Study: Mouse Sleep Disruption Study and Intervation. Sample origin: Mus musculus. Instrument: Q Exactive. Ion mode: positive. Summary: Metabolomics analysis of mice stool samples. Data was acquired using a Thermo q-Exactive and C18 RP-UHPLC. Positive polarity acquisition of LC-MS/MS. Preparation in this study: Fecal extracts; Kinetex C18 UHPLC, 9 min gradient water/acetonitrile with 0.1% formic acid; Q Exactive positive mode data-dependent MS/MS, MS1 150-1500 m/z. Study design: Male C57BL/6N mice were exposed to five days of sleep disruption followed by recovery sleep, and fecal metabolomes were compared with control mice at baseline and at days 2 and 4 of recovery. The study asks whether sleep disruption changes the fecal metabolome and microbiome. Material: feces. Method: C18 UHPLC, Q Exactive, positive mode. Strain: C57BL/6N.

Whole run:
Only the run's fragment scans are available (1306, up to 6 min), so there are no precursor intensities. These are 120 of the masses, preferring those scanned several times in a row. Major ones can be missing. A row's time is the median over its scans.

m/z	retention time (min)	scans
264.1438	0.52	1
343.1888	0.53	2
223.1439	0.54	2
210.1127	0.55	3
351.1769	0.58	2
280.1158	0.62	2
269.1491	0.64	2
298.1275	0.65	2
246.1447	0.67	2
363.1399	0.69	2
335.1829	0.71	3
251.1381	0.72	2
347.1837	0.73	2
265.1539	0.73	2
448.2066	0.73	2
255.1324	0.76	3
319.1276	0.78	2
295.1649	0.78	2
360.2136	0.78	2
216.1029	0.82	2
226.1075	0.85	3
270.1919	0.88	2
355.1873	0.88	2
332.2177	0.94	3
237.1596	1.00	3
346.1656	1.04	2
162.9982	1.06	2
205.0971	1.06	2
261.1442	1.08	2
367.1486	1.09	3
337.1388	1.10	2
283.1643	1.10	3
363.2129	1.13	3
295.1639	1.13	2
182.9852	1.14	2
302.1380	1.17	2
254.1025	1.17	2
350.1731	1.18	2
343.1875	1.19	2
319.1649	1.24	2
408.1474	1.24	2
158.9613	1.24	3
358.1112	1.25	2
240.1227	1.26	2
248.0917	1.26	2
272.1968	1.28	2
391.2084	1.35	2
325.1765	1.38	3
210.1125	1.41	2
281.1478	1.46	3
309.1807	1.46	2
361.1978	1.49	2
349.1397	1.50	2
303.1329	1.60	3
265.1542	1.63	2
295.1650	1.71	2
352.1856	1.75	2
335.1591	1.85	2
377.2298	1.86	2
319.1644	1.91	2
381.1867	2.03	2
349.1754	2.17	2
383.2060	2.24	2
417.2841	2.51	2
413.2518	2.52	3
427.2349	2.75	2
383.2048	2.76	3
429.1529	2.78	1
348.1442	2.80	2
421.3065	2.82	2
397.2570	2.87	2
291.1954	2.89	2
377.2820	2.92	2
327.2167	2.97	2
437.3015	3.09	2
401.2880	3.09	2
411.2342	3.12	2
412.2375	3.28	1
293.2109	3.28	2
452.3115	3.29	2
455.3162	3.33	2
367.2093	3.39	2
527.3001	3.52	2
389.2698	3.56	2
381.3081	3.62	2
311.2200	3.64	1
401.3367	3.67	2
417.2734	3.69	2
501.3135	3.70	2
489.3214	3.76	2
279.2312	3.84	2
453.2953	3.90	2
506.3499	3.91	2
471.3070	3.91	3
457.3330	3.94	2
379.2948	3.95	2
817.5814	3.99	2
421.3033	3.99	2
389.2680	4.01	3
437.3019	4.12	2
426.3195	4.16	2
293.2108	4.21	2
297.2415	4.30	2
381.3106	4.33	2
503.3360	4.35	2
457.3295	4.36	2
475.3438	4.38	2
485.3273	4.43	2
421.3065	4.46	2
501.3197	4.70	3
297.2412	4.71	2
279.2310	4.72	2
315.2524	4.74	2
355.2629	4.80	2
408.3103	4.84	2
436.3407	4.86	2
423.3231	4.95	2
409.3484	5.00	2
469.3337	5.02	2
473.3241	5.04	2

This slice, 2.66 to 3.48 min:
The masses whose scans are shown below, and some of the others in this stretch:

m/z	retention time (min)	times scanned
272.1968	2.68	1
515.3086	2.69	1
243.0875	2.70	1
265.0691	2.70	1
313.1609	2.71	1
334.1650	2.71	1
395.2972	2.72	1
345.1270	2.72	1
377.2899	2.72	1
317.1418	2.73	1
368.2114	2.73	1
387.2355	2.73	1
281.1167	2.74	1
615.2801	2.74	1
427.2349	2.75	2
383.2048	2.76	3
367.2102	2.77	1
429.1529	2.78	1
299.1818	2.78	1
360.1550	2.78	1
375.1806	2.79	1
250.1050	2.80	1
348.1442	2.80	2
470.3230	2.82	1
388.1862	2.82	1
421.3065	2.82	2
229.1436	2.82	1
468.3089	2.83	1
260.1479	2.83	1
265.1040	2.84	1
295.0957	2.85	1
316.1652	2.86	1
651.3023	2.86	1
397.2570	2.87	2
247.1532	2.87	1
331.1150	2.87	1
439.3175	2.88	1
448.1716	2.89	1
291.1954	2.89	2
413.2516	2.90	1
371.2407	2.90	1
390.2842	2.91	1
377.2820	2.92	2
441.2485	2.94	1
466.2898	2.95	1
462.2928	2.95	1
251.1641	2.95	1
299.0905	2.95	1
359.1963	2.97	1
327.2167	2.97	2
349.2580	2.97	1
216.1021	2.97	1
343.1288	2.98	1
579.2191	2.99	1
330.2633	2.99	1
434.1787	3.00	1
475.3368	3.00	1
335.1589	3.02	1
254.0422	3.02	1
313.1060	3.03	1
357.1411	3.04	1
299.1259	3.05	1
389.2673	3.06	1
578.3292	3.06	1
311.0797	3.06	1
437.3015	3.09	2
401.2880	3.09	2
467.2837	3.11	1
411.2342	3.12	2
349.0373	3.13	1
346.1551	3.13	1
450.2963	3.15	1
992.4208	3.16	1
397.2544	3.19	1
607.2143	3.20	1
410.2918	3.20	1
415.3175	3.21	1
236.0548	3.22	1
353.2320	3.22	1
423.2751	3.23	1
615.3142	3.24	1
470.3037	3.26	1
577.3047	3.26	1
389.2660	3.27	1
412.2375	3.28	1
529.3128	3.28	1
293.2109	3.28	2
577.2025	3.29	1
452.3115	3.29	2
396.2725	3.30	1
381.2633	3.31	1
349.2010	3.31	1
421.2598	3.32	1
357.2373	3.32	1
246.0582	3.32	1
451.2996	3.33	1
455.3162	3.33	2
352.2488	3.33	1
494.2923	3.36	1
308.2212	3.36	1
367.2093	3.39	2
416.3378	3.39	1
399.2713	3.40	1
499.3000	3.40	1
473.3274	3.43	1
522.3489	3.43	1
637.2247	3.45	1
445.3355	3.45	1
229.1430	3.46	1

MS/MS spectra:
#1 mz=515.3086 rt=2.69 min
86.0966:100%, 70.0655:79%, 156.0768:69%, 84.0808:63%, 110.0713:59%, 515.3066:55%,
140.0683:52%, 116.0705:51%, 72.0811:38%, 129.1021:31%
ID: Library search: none. No confident formula. Low-mass fragments fit 116.0705 C5H10NO2+, 86.0966 C5H12N+, 84.0808 C5H10N+, 72.0811 C4H10N+, 70.0655 C4H8N+. Commonly read as 86.0966 (leucine or isoleucine immonium), 84.0808 (lysine or pipecolate immonium), 70.0655 (proline immonium), though other structures fit.

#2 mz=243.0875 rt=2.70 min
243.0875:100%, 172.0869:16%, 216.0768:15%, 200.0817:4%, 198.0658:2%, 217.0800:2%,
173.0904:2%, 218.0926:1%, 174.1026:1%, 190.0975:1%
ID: The precursor loses CHN (hydrogen cyanide) to 216.0768. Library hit: lumichrome; C12H10N4O2; [M+H]+; Cc1cc2nc3[nH]c(=O)[nH]c(=O)c3nc2cc1C. (Pteridines and derivatives)

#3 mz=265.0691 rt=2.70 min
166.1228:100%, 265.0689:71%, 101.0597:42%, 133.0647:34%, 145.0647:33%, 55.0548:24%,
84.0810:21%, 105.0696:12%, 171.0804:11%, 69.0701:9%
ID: Appears at about the same time as scan 2, and together they fit one molecule, C12H10N4O2, as [M+H]+ there and [M+Na]+ here. The ion is then C12H10N4NaO2+.

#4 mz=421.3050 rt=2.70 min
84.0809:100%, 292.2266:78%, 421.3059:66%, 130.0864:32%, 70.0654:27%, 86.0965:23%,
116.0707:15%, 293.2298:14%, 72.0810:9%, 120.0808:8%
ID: Best ion formula, uncertain: C24H41N2O4+. A better scan would help confirm this. (p = 0.70)

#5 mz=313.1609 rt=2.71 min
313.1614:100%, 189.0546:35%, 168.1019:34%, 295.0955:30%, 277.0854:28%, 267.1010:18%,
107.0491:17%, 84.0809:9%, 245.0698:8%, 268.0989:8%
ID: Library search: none. No confident formula. Low-mass fragments fit 84.0809 C5H10N+. Commonly read as 84.0809 (lysine or pipecolate immonium), though other structures fit.

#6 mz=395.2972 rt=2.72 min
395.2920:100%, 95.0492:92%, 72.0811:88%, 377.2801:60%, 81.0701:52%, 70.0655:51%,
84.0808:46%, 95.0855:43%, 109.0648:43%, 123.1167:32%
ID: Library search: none. No confident formula. Low-mass fragments fit 95.0855 C7H11+, 84.0808 C5H10N+, 81.0701 C6H9+, 72.0811 C4H10N+, 70.0655 C4H8N+. Commonly read as 84.0808 (lysine or pipecolate immonium), 70.0655 (proline immonium), though other structures fit.

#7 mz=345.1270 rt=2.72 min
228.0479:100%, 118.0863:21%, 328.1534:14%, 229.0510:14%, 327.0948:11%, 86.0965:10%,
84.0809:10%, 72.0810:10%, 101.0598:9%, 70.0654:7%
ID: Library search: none. No confident formula. Low-mass fragments fit 118.0863 C5H12NO2+, 86.0965 C5H12N+, 84.0809 C5H10N+, 72.0810 C4H10N+, 70.0654 C4H8N+.

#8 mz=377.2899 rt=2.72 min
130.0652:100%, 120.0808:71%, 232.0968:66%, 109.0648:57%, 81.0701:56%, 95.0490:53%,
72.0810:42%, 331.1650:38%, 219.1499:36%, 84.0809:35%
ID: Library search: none. No confident formula. Low-mass fragments fit 130.0652 C9H8N+, 120.0808 C8H10N+, 84.0809 C5H10N+, 81.0701 C6H9+, 72.0810 C4H10N+. Commonly read as 130.0652 (indole methylene), 120.0808 (phenylalanine immonium), 84.0809 (lysine or pipecolate immonium), though other structures fit.

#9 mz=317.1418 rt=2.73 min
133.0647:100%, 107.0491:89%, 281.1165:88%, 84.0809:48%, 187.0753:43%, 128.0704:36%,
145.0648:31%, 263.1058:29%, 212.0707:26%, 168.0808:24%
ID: Probably not a sample metabolite as such: calcium adduct ion, CaC14H28NO2Cl+. (p = 0.53)

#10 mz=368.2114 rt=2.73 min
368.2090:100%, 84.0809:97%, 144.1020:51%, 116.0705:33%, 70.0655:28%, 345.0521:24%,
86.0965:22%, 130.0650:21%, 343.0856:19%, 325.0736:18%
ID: Best ion formula, uncertain: C22H27FN3O+. A better scan would help confirm this.

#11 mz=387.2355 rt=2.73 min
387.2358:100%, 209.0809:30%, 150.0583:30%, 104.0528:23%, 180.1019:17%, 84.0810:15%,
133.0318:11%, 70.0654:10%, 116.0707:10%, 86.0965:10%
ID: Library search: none. No confident formula. Low-mass fragments fit 116.0707 C5H10NO2+, 86.0965 C5H12N+, 84.0810 C5H10N+, 70.0654 C4H8N+. Commonly read as 86.0965 (leucine or isoleucine immonium), 84.0810 (lysine or pipecolate immonium), 70.0654 (proline immonium), though other structures fit.

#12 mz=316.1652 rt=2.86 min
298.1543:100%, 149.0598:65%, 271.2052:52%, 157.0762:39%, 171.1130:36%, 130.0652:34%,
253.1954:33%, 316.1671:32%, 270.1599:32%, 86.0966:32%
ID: [M+H]+ of C17H21N3O3; probably CC(C)CC1NC(=O)C2CC3(O)c4ccccc4NC3N2C1=O or a near isomer. (p = 0.76). Likely class: Indoles and derivatives.
Possible structures for C17H21N3O3 [M+H]+ (probability):
CC(C)CC1NC(=O)C2CC3(O)c4ccccc4NC3N2C1=O 35%
CCC(C)C1NC(=O)C2CC3(O)c4ccccc4NC3N2C1=O (in silico) 4%
other 61%

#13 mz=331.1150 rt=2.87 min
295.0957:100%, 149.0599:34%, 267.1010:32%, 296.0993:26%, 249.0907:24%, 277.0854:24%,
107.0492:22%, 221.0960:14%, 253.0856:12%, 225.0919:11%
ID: Assigned product ions: 295.0957 C18H15O4+, 277.0854 C18H13O3+, 267.1010 C17H15O3+, 249.0907 C17H13O2+, 149.0599 C9H9O2+, 107.0492 C7H7O+. Likely formula C18H18O6 ([M+H]+, ion C18H19O6+). (p = 0.87).
Possible structures for C18H18O6 [M+H]+ (probability):
O=C(O)CCc1ccc(O)c(-c2cc(CCC(=O)O)ccc2O)c1 25%
O=C(O)CCc1ccc(Oc2cc(CCC(=O)O)ccc2O)cc1 8%
other 67%

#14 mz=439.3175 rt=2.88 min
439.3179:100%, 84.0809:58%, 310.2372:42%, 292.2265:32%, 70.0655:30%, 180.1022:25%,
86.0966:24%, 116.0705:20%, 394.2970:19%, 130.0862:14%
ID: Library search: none. Formula candidates: C24H43N2O5+ 0.24. Precursor loses CH3NO to 394.2970. Low-mass fragments fit 116.0705 C5H10NO2+, 86.0966 C5H12N+, 84.0809 C5H10N+, 70.0655 C4H8N+. Commonly read as 86.0966 (leucine or isoleucine immonium), 84.0809 (lysine or pipecolate immonium), 70.0655 (proline immonium), though other structures fit.

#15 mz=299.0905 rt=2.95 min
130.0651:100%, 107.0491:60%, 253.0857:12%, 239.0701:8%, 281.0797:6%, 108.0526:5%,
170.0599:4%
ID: Fragment formulas: 253.0857 C16H13O3+, 107.0491 C7H7O+. Likely formula C17H14O5 ([M+H]+, ion C17H15O5+). Much of the strong signal is not assigned to this ion.

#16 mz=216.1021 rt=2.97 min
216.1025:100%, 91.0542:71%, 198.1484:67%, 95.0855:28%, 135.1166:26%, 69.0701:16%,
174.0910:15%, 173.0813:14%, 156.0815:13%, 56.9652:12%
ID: Ion formula C13H14NO2+; adduct and structure open. A better scan would help confirm this. (p = 0.95)

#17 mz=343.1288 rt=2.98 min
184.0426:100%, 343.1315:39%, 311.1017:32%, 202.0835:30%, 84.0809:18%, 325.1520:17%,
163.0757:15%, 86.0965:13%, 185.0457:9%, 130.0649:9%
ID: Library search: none. No confident formula. Precursor loses CH4O to 311.1017. Low-mass fragments fit 130.0649 C9H8N+, 86.0965 C5H12N+, 84.0809 C5H10N+. Commonly read as 84.0809 (lysine or pipecolate immonium), though other structures fit.

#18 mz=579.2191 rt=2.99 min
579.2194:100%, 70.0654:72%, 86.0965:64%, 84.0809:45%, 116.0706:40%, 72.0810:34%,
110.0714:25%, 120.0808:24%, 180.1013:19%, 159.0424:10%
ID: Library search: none. No confident formula. Low-mass fragments fit 116.0706 C5H10NO2+, 86.0965 C5H12N+, 84.0809 C5H10N+, 72.0810 C4H10N+, 70.0654 C4H8N+. Commonly read as 86.0965 (leucine or isoleucine immonium), 84.0809 (lysine or pipecolate immonium), 70.0654 (proline immonium), though other structures fit.

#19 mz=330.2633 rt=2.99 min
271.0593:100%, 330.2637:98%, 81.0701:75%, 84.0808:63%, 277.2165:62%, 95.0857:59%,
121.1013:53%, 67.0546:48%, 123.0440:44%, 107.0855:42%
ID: Best ion formula, uncertain: C18H36NO4+. (p = 0.67)

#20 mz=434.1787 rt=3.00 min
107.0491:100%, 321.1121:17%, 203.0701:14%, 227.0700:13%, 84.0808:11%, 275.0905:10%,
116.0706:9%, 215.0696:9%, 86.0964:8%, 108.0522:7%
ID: Likely formula C22H24O8 ([M+NH4]+, ion C22H28NO8+). A better scan would help confirm this. (p = 0.86)

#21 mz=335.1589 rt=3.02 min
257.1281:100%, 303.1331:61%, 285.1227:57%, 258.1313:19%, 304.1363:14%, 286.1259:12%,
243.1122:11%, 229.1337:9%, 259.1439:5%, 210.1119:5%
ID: Fragments: 303.1331 C16H19N2O4+, 285.1227 C16H17N2O3+, 257.1281 C15H17N2O2+. Likely formula C17H22N2O5 ([M+H]+, ion C17H23N2O5+). (p = 0.99)

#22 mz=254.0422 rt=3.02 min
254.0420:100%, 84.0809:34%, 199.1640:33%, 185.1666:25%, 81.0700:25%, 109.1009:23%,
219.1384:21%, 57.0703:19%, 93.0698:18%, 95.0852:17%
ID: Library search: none. No confident formula. Low-mass fragments fit 84.0809 C5H10N+, 57.0703 C4H9+. Commonly read as 84.0809 (lysine or pipecolate immonium), though other structures fit.

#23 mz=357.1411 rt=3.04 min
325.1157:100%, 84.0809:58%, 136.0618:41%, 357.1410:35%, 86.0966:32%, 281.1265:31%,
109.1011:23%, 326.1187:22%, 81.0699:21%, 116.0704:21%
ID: Comes out with scan 21, and together they fit one molecule, C17H22N2O5, as [M+H]+ there and [M+Na]+ here. So this ion is probably C17H22N2NaO5+.

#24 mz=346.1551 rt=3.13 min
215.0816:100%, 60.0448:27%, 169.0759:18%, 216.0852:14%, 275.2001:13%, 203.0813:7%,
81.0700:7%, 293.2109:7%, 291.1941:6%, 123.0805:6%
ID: Assigned ions: 215.0816 C12H11N2O2+, 169.0759 C11H9N2+, 60.0448 C2H6NO+. Likely formula C21H19N3O2 ([M+H]+, ion C21H20N3O2+). (p = 0.97).
Possible structures for C21H19N3O2 [M+H]+ (probability):
O=C(O)C1Cc2c([nH]c3ccccc23)C(Cc2c[nH]c3ccccc23)N1 48%
O=C(O)C1Cc2c([nH]c3ccccc23)C(Cc2cc3ccccc3[nH]2)N1 7%
O=C1NC(Cc2c[nH]c3ccccc23)C(=O)N2Cc3ccccc3CC12 3%
other 42%

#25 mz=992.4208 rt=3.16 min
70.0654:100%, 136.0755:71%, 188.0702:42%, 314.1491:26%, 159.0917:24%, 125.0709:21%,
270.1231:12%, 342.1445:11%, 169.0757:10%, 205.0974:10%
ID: Assigned product ions: 188.0702 C11H10NO2+, 136.0755 C8H10NO+, 70.0654 C4H8N+. [M+H]+ of C50H57N9O13: Legumenin, CC(C)C1NC(=O)C2NC(=O)C(Cc3ccc(O)cc3)NC(=O)C3CCCN3C(=O)C3CC(Oc4ccc(cc4)CC(NC1=O)C(=O)NC(C(C)O)C(=O)NC(C(=O)O)Cc1cn2c2ccccc12)C(=O)N3, or an isomer much like it. (p = 0.91).
Possible structures for C50H57N9O13 [M+H]+ (probability):
Legumenin, CC(C)C1NC(=O)C2NC(=O)C(Cc3ccc(O)cc3)NC(=O)C3CCCN3C(=O)C3CC(Oc4ccc(cc4)CC(NC1=O)C(=O)NC(C(C)O)C(=O)NC(C(=O)O)Cc1cn2c2ccccc12)C(=O)N3 39%
other 61%

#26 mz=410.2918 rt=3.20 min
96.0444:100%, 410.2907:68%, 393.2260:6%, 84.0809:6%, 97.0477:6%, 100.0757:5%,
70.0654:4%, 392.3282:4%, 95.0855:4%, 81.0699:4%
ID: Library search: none. Formula candidates: C23H40NO5+ 0.17. Low-mass fragments fit 84.0809 C5H10N+.

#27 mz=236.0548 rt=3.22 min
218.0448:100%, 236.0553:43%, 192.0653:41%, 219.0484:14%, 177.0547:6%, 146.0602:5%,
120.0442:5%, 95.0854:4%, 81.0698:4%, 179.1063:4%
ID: Likely formula C11H9NO5 ([M+H]+, ion C11H10NO5+). (p = 0.84)

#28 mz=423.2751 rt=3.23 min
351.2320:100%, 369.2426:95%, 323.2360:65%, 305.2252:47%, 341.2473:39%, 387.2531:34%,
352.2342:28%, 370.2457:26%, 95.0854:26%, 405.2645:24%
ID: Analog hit: 3a-7,12-diketo-cholanic-acid | CC(CCC(=O)O)C1CCC2C3C(=O)CC4CC(O)CCC4(C)C3CC(=O)C12C | [M+H]+ | delta +18.0106 | +H2O. That gives C24H39O6+. Probably water added: a hydrated form, or a less dehydrated ion of the same compound; the site is not known. Treat the relationship as a lead only.

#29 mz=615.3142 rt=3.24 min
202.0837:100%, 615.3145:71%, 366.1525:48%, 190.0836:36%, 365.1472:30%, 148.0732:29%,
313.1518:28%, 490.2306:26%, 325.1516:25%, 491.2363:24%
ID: Fragment formulas: 202.0837 C10H13NNaO2+, 190.0836 C9H13NNaO2+, 148.0732 C7H11NNaO+. Tentatively Urobilinogen, CCC1=C(C)C(Cc2[nH]c(Cc3[nH]c(CC4NC(=O)C(C)=C4CC)c(C)c3CCC(=O)O)c(CCC(=O)O)c2C)NC1=O (C33H44N4O6, [M+Na]+). (p = 0.64). Likely class: Tetrapyrroles and derivatives.
Possible structures for C33H44N4O6 [M+Na]+ (probability):
Urobilinogen, CCC1=C(C)C(Cc2[nH]c(Cc3[nH]c(CC4NC(=O)C(C)=C4CC)c(C)c3CCC(=O)O)c(CCC(=O)O)c2C)NC1=O 64%
CCC1=C(C)C(Cc2[nH]c(Cc3[nH]c(CC4NC(=O)C(CC)=C4C)c(C)c3CCC(=O)O)c(CCC(=O)O)c2C)NC1=O 4%
other 32%

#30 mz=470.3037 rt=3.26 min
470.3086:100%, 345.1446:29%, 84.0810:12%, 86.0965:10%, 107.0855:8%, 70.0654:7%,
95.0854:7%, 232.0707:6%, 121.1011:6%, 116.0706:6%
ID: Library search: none. No confident formula. Low-mass fragments fit 107.0855 C8H11+, 95.0854 C7H11+, 86.0965 C5H12N+, 84.0810 C5H10N+, 70.0654 C4H8N+. Commonly read as 86.0965 (leucine or isoleucine immonium), 84.0810 (lysine or pipecolate immonium), 70.0654 (proline immonium), though other structures fit.

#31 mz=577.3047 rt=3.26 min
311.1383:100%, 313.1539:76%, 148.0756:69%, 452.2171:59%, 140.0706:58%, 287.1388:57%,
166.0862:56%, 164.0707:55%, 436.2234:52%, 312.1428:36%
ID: Best ion formula, uncertain: C32H41N4O6+. (p = 0.56)

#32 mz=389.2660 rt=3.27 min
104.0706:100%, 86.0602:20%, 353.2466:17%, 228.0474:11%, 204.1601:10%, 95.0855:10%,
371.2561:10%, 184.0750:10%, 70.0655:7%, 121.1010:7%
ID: Ion formula C24H37O4+; adduct and structure open. A better scan would help confirm this. Much of the strong signal is not assigned to this ion.

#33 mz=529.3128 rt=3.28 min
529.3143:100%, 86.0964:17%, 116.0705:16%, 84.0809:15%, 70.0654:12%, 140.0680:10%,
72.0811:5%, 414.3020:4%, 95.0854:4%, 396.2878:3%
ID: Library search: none. No confident formula. Low-mass fragments fit 116.0705 C5H10NO2+, 86.0964 C5H12N+, 84.0809 C5H10N+, 72.0811 C4H10N+, 70.0654 C4H8N+. Commonly read as 86.0964 (leucine or isoleucine immonium), 84.0809 (lysine or pipecolate immonium), 70.0654 (proline immonium), though other structures fit.

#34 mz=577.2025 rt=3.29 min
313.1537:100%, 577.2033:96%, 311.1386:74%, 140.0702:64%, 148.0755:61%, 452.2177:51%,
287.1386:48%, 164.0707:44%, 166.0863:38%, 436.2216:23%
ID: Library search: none. Formula candidates: C27H33N2O12+ 0.10.

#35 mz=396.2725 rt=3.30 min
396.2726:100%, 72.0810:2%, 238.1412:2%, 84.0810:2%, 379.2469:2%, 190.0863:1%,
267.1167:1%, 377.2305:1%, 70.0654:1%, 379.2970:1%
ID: Best ion formula, uncertain: C20H39NNaO5+. This ion alone may not settle the call. (p = 0.71)

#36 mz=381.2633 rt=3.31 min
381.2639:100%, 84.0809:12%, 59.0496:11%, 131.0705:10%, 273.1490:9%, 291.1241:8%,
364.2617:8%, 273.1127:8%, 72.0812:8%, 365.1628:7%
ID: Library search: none. No confident formula. Low-mass fragments fit 131.0705 C6H11O3+, 84.0809 C5H10N+, 72.0812 C4H10N+, 59.0496 C3H7O+. Commonly read as 84.0809 (lysine or pipecolate immonium), though other structures fit.

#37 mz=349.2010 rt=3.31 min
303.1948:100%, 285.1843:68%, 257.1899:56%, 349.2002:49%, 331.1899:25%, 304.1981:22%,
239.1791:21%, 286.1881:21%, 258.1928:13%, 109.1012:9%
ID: Ion formula C20H29O5+; adduct and structure open. (p = 1.00)

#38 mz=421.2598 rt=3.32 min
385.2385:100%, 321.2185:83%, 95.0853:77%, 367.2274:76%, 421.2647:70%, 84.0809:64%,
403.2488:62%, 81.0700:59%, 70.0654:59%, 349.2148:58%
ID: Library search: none. Formula candidates: C25H33N4O2+ 0.62. If right, neutral C25H32N4O2, [M+H]+. Precursor loses H2O to 403.2488, 2 H2O to 385.2385. Low-mass fragments fit 95.0853 C7H11+, 84.0809 C5H10N+, 81.0700 C6H9+, 70.0654 C4H8N+. Commonly read as 84.0809 (lysine or pipecolate immonium), 70.0654 (proline immonium), though other structures fit.

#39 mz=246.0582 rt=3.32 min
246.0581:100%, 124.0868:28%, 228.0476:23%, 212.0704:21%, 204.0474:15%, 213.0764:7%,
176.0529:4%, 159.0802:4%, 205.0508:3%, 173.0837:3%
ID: Peaks explained: 228.0476 C13H10NOS+, 212.0704 C13H10NO2+, 204.0474 C11H10NOS+, 176.0529 C10H10NS+. Likely formula C13H11NO2S ([M+H]+, ion C13H12NO2S+). (p = 0.97)

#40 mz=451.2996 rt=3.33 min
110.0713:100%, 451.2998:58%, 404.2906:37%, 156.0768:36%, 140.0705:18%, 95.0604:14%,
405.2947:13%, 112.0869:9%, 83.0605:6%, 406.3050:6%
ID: Best ion formula, uncertain: C24H40N3O5+. (p = 0.87) Likely class: Carboxylic acids and derivatives. The selected precursor is its M+1 isotope peak.

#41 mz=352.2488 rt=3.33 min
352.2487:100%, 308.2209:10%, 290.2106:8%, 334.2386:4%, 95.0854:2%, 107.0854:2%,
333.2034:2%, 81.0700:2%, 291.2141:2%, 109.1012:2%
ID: Peaks explained: 334.2386 C20H32NO3+, 308.2209 C18H30NO3+, 290.2106 C18H28NO2+, 107.0854 C8H11+, 95.0854 C7H11+, 81.0700 C6H9+. Best ion formula, uncertain: C20H34NO4+. (p = 0.59)

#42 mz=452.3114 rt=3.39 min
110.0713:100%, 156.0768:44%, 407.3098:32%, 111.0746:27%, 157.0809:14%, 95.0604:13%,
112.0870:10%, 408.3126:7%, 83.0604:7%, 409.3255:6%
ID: Likely formula C24H41N3O5 ([M+H]+, ion C24H42N3O5+). (p = 0.88). Likely class: Carboxylic acids and derivatives.
Possible structures for C24H41N3O5 [M+H]+ (probability):
O=C(O)CCCCCCCCCCCCCCCCC(=O)NC(Cc1cnc[nH]1)C(=O)O (in silico) 9%
O=C(CCCCCCCC1OC1CCCCCCCCO)NC(Cc1cnc[nH]1)C(=O)O (in silico) 7%
other 84%

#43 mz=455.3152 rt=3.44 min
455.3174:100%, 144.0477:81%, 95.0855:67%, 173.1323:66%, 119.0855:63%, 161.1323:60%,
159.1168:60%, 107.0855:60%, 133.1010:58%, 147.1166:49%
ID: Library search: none. No confident formula. Low-mass fragments fit 173.1323 C13H17+, 161.1323 C12H17+, 159.1168 C12H15+, 119.0855 C9H11+, 95.0855 C7H11+.

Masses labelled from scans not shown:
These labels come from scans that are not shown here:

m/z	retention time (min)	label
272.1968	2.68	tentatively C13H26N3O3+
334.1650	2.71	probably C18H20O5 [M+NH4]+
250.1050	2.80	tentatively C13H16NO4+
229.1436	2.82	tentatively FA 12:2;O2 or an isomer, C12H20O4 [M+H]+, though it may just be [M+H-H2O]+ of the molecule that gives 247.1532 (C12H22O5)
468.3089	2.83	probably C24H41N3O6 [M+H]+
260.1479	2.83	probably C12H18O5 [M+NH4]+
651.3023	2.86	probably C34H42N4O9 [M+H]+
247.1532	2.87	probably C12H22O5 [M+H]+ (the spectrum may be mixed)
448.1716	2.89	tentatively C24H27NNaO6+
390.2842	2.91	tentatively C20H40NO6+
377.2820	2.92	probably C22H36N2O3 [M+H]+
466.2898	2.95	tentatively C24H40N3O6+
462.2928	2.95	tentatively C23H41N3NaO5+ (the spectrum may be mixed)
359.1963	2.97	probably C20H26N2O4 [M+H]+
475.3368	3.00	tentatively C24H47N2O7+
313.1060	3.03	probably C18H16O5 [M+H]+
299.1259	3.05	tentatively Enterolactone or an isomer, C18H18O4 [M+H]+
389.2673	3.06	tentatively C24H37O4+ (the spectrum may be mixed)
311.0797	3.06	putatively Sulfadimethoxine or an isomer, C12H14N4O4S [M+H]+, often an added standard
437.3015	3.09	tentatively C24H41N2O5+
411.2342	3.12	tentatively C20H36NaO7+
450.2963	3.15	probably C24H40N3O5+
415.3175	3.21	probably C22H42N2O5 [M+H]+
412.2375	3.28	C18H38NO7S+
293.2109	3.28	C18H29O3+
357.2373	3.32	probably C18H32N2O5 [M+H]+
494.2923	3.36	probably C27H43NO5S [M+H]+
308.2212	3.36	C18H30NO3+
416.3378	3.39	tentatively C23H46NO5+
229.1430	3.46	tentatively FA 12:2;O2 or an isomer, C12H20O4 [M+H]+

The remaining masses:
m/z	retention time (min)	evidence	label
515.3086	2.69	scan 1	unknown
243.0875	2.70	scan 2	putatively lumichrome, C12H10N4O2 [M+H]+
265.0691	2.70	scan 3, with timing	probably [M+Na]+ of the molecule that gives 243.0875 (putatively lumichrome)
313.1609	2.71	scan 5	unknown
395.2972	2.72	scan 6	unknown
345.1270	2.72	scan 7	unknown
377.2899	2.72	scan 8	unknown
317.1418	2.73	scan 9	probably a calcium adduct ion
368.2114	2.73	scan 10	tentatively C22H27FN3O+
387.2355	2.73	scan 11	unknown
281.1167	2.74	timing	probably [M+H-2H2O]+ of the molecule that gives 334.1650 (C18H20O5)
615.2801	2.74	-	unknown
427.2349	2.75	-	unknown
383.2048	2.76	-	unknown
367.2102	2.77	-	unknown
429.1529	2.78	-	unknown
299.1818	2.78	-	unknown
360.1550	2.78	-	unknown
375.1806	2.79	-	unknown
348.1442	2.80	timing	probably [M+NH4]+ of the molecule that gives 331.1150 (C18H18O6)
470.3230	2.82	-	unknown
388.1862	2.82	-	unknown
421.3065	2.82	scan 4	tentatively C24H41N2O4+
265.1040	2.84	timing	probably [M+Na]+ of the molecule that gives 260.1479 (C12H18O5)
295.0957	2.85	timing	probably [M+H-2H2O]+ of the molecule that gives 331.1150 (C18H18O6)
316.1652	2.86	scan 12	likely CC(C)CC1NC(=O)C2CC3(O)c4ccccc4NC3N2C1=O or an isomer, C17H21N3O3 [M+H]+
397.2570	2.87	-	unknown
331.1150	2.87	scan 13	probably C18H18O6 [M+H]+
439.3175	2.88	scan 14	unknown
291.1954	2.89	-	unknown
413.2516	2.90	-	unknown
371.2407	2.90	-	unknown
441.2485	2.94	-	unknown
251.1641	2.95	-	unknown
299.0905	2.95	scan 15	probably C17H14O5 [M+H]+ (the spectrum may be mixed)
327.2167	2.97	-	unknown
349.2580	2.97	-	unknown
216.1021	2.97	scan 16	probably C13H14NO2+
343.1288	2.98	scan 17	unknown
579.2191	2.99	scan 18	unknown
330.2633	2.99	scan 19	tentatively C18H36NO4+
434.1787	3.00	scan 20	probably C22H24O8 [M+NH4]+
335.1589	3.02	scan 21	probably C17H22N2O5 [M+H]+
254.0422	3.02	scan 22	unknown
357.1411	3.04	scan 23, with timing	probably [M+Na]+ of the molecule that gives 335.1589 (C17H22N2O5)
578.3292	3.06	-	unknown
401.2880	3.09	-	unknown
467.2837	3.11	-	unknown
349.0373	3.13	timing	probably [M+K]+ of the molecule that gives 311.0797 (putatively Sulfadimethoxine or an isomer), often an added standard
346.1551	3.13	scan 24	probably C21H19N3O2 [M+H]+
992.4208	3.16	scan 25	Legumenin or an isomer, C50H57N9O13 [M+H]+
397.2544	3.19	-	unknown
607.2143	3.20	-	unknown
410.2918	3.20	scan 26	unknown
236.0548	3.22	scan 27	probably C11H9NO5 [M+H]+
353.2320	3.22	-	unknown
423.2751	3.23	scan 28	C24H39O6+
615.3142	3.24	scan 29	tentatively Urobilinogen, C33H44N4O6 [M+Na]+
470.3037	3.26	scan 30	unknown
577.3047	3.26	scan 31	tentatively C32H41N4O6+
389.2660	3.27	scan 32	probably C24H37O4+ (the spectrum may be mixed)
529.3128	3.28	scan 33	unknown
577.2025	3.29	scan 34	unknown
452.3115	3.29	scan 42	probably C24H41N3O5 [M+H]+
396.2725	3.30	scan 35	tentatively C20H39NNaO5+
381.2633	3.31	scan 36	unknown
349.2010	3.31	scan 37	C20H29O5+
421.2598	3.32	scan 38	unknown
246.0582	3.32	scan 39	probably C13H11NO2S [M+H]+
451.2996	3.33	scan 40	perhaps an isotope peak of C24H40N3O5+
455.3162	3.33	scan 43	unknown
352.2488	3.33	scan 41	tentatively C20H34NO4+
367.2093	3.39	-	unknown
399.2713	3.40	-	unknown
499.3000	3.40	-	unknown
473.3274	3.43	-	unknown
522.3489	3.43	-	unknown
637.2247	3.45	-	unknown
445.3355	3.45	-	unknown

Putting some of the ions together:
- At 2.70 min, 2 masses probably come from one molecule, putatively lumichrome (C12H10N4O2): 243.0875 [M+H]+ and 265.0691 [M+Na]+.
- At 2.71 min, 2 masses probably come from one molecule, C18H20O5: 334.1650 [M+NH4]+ and 281.1167 [M+H-2H2O]+.
- At 2.83 min, 2 masses probably come from one molecule, C12H18O5: 260.1479 [M+NH4]+ and 265.1040 [M+Na]+.
- At 2.87 min, 3 masses probably come from one molecule, C18H18O6: 331.1150 [M+H]+, 348.1442 [M+NH4]+ and 295.0957 [M+H-2H2O]+.
- At 3.02 min, 2 masses probably come from one molecule, C17H22N2O5: 335.1589 [M+H]+ and 357.1411 [M+Na]+.
- At 3.06 min, 2 masses probably come from one molecule, putatively Sulfadimethoxine or an isomer (C12H14N4O4S), often an added standard: 311.0797 [M+H]+ and 349.0373 [M+K]+.